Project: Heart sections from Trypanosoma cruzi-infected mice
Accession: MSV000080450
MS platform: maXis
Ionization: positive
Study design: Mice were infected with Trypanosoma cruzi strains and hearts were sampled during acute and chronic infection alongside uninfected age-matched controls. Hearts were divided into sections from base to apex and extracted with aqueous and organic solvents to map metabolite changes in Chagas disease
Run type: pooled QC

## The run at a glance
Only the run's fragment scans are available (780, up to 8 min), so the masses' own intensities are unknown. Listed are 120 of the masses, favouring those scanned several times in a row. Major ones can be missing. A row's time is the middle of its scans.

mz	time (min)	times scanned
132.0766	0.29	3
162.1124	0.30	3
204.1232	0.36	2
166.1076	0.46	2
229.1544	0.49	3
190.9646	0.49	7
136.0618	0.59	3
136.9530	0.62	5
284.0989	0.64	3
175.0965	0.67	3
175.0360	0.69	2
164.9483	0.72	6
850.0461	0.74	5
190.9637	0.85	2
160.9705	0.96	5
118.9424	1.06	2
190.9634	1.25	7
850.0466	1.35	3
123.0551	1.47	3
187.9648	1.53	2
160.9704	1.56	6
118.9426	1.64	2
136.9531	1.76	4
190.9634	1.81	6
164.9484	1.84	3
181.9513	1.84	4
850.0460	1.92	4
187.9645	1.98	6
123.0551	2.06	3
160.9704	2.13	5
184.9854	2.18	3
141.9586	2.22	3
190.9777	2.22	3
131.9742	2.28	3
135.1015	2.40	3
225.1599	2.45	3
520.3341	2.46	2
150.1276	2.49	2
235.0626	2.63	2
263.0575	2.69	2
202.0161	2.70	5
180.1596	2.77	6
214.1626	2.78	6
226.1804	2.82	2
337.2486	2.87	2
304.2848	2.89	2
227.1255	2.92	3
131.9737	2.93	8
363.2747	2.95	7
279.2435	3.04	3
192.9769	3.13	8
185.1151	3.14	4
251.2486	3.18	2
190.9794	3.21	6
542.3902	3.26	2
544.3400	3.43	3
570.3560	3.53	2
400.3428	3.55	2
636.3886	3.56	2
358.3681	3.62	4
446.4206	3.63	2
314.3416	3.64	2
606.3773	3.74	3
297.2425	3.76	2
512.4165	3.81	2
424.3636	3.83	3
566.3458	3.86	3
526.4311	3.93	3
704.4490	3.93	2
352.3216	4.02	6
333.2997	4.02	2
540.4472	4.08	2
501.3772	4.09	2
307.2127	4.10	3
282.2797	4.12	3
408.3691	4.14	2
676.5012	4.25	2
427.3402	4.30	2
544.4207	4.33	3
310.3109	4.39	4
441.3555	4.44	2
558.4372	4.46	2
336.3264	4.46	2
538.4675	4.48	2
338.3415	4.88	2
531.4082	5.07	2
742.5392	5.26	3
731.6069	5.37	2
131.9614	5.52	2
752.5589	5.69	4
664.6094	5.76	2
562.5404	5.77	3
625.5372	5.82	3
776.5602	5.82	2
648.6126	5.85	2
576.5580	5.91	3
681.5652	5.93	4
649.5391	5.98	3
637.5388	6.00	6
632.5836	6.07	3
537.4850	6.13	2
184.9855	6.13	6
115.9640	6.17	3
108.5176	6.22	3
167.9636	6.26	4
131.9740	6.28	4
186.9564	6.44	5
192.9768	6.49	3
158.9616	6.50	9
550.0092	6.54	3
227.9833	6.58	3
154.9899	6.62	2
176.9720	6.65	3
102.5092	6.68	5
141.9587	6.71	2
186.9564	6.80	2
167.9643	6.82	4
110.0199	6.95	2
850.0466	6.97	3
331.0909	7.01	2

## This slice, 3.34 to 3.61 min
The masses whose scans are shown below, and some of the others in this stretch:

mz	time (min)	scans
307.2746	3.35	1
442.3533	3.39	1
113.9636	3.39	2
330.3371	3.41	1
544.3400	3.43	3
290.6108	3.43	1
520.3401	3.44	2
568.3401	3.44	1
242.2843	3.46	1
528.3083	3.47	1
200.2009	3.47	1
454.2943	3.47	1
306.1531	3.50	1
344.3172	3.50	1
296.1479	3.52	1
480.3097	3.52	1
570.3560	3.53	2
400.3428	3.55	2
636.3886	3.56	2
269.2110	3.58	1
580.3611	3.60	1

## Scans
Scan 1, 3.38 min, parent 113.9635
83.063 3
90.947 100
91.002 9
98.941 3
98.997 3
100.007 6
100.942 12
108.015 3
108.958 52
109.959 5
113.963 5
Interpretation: Reads as inorganic or metal-containing ion. Estimated probability 0.80.

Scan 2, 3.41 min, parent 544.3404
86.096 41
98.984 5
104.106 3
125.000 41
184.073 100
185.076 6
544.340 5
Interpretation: [M+H]+ of LPC 20:4, C28H50NO7P (rule-based lipid annotation).
Fragment ions:
- m/z 86.096 C5H12N+
- m/z 98.984 H4O4P+
- m/z 125.000 C2H6O4P+
- m/z 184.073 C5H15NO4P+
- m/z 544.340 precursor

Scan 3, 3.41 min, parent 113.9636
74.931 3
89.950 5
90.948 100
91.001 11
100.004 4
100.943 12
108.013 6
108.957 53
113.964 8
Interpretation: Reads as inorganic or metal-containing ion. Estimated probability 0.80.

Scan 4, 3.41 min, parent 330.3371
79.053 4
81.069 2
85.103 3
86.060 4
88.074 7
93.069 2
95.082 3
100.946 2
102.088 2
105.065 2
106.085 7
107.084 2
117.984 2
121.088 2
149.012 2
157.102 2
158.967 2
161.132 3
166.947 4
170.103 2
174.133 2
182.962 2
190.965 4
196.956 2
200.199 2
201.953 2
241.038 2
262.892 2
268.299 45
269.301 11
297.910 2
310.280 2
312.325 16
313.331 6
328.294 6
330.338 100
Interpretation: Composition C20H44NO2+; not identified further. Estimated probability 0.96.
Fragment ions:
- m/z 79.053 C6H7+
- m/z 85.103 C6H13+
- m/z 86.060 C4H8NO+
- m/z 88.074 C4H10NO+
- m/z 93.069 C7H9+
- m/z 106.085 C4H12NO2+
- m/z 107.084 C8H11+
- m/z 200.199 C12H26NO+ loss of C8H18O
- m/z 268.299 C18H38N+ loss of C2H6O2
- m/z 312.325 C20H42NO+ loss of H2O
- m/z 330.338 precursor

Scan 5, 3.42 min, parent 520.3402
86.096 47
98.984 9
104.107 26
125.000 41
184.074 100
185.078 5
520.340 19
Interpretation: Level 3: LPC 18:2 | C26H50NO7P | [M+H]+. Double-bond position and branching are not determined.
Fragment ions:
- m/z 86.096 C5H12N+
- m/z 98.984 H4O4P+
- m/z 104.107 C5H14NO+
- m/z 125.000 C2H6O4P+
- m/z 520.340 precursor

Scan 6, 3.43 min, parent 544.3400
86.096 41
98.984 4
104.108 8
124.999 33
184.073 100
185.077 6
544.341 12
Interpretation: [M+H]+ of LPC 20:4, C28H50NO7P (rule-based lipid annotation).
Fragment ions:
- m/z 86.096 C5H12N+
- m/z 104.108 C5H14NO+
- m/z 124.999 C2H6O4P+
- m/z 184.073 C5H15NO4P+
- m/z 544.341 precursor

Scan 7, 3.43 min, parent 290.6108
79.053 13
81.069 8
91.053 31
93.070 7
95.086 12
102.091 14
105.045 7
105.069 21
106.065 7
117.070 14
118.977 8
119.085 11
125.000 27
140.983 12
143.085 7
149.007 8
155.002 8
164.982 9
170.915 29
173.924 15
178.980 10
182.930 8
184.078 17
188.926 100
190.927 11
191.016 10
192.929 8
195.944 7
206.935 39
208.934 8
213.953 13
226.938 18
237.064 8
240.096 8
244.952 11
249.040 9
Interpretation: Formula: undetermined. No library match.

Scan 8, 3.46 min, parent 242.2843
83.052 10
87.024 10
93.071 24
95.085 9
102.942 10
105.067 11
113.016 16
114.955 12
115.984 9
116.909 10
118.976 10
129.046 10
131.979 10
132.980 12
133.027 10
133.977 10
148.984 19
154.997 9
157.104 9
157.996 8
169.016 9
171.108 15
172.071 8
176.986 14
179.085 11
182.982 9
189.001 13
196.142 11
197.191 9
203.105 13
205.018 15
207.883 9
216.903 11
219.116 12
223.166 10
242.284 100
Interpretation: Ion formula probably C16H36N+. Some main peaks are unassigned, so the spectrum may be mixed.

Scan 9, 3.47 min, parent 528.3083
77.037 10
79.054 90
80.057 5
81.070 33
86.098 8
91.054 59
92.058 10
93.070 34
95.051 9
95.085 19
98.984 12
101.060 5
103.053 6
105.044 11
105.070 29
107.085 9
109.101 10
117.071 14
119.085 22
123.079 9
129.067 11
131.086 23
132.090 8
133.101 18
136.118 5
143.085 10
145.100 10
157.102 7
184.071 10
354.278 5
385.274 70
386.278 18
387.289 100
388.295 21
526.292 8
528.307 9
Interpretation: Ion formula probably C27H47NO7P+. Estimated probability 0.74.
Fragment ions:
- m/z 77.037 C6H5+
- m/z 79.054 C6H7+
- m/z 81.070 C6H9+
- m/z 86.098 C5H12N+
- m/z 91.054 C7H7+
- m/z 93.070 C7H9+
- m/z 95.051 C6H7O+
- m/z 95.085 C7H11+
- m/z 98.984 H4O4P+
- m/z 101.060 C5H9O2+
- m/z 103.053 C8H7+
- m/z 105.070 C8H9+
- m/z 107.085 C8H11+
- m/z 109.101 C8H13+
- m/z 117.071 C9H9+
- m/z 119.085 C9H11+
- m/z 131.086 C10H11+
- m/z 133.101 C10H13+
- m/z 143.085 C11H11+
- m/z 145.100 C11H13+
- m/z 157.102 C12H13+
- m/z 387.289 C25H39O3+ loss of C2H8NO4P
- m/z 528.307 precursor

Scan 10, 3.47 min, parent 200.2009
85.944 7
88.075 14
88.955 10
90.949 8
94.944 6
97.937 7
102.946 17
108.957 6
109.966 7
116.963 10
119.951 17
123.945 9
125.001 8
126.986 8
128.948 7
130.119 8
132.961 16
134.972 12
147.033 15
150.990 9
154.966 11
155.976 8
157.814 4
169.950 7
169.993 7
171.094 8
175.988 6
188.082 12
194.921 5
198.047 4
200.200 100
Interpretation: Ion formula probably C12H26NO+. Some main peaks are unassigned, so the spectrum may be mixed.

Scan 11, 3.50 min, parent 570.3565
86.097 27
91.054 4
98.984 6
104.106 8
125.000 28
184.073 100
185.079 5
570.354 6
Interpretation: Lipid: LPC 22:5 (C30H52NO7P, [M+H]+). The chain is known only by its carbons and double bonds.
Fragment ions:
- m/z 86.097 C5H12N+
- m/z 98.984 H4O4P+
- m/z 104.106 C5H14NO+
- m/z 125.000 C2H6O4P+
- m/z 184.073 C5H15NO4P+
- m/z 570.354 precursor

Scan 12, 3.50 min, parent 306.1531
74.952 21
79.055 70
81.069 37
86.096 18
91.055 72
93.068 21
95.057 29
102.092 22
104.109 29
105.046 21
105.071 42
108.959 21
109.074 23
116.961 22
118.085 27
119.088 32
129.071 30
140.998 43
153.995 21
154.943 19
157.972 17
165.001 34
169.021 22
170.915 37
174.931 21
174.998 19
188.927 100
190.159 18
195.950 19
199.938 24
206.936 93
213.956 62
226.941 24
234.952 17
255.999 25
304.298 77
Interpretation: Ion formula probably C12H21N5NaO3+. The call may need more than this one scan. Some main peaks are unassigned, so the spectrum may be mixed.

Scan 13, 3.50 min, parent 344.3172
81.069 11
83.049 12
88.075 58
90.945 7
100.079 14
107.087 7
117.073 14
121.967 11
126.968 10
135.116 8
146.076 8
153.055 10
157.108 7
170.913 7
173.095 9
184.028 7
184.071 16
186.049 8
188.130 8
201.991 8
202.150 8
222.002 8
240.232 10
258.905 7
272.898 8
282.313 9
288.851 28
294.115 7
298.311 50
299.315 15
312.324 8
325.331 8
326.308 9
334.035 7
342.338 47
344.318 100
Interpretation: Ion formula probably C20H42NO3+.

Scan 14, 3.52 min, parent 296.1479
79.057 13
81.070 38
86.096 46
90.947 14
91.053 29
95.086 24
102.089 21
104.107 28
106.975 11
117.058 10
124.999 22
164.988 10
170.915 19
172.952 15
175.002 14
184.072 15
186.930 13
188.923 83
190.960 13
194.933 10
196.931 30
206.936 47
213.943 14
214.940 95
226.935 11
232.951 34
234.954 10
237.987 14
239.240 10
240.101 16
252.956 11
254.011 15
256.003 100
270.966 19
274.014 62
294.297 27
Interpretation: Formula: undetermined. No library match.

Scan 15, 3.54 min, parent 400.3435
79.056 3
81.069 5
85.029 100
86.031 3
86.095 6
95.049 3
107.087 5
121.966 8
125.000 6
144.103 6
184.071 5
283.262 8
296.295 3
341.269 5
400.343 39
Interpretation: Lipid: CAR 16:0 (C23H45NO4, [M+H]+). The spectrum gives chain length, not branching or attachment site.
Fragment ions:
- m/z 81.069 C6H9+
- m/z 85.029 C4H5O2+
- m/z 86.095 C5H12N+
- m/z 283.262 C18H35O2+ loss of C5H11NO2
- m/z 341.269 C20H37O4+ loss of C3H9N
- m/z 400.343 precursor

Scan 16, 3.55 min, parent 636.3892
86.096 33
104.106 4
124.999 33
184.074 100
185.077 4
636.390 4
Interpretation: Ion formula probably C31H59NO10P+.
Fragment ions:
- m/z 86.096 C5H12N+
- m/z 124.999 C2H6O4P+
- m/z 184.074 C5H15NO4P+
- m/z 636.390 precursor

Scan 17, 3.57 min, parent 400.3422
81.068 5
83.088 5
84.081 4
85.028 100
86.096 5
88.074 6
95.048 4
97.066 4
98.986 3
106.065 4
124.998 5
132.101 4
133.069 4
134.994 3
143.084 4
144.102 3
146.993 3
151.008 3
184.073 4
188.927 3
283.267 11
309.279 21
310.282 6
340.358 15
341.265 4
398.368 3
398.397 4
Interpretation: CAR 16:0, C23H45NO4, [M+H]+; acylcarnitine by its class-specific fragments.
Fragment ions:
- m/z 85.028 C4H5O2+
- m/z 86.096 C5H12N+
- m/z 88.074 C4H10NO+
- m/z 95.048 C6H7O+
- m/z 106.065 C7H8N+
- m/z 309.279 C20H37O2+ loss of C3H9NO2
- m/z 341.265 C20H37O4+ loss of C3H9N

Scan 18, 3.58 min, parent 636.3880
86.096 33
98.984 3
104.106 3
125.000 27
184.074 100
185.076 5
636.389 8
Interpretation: Ion formula probably C31H59NO10P+.
Fragment ions:
- m/z 86.096 C5H12N+
- m/z 125.000 C2H6O4P+
- m/z 636.389 precursor

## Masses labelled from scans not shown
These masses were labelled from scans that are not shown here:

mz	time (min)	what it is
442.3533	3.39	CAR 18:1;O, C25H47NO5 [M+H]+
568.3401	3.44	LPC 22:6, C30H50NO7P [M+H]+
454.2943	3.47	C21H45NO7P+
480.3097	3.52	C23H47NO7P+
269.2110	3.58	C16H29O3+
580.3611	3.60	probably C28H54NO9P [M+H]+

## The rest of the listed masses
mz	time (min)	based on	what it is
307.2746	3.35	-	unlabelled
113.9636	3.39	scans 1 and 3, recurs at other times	probably an inorganic or metal-containing ion (perhaps background, or a peak's tail)
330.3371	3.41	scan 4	C20H44NO2+
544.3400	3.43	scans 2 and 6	LPC 20:4, C28H50NO7P [M+H]+
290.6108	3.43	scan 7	unlabelled
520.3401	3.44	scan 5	LPC 18:2, C26H50NO7P [M+H]+
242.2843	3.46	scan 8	tentatively C16H36N+ (the spectrum may be mixed)
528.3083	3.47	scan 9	tentatively C27H47NO7P+
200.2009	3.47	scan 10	tentatively C12H26NO+ (the spectrum may be mixed)
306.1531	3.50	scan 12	tentatively C12H21N5NaO3+ (the spectrum may be mixed)
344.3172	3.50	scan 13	tentatively C20H42NO3+
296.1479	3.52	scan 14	unlabelled
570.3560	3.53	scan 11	LPC 22:5, C30H52NO7P [M+H]+
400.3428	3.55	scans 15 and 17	CAR 16:0, C23H45NO4 [M+H]+
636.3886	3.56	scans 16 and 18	tentatively C31H59NO10P+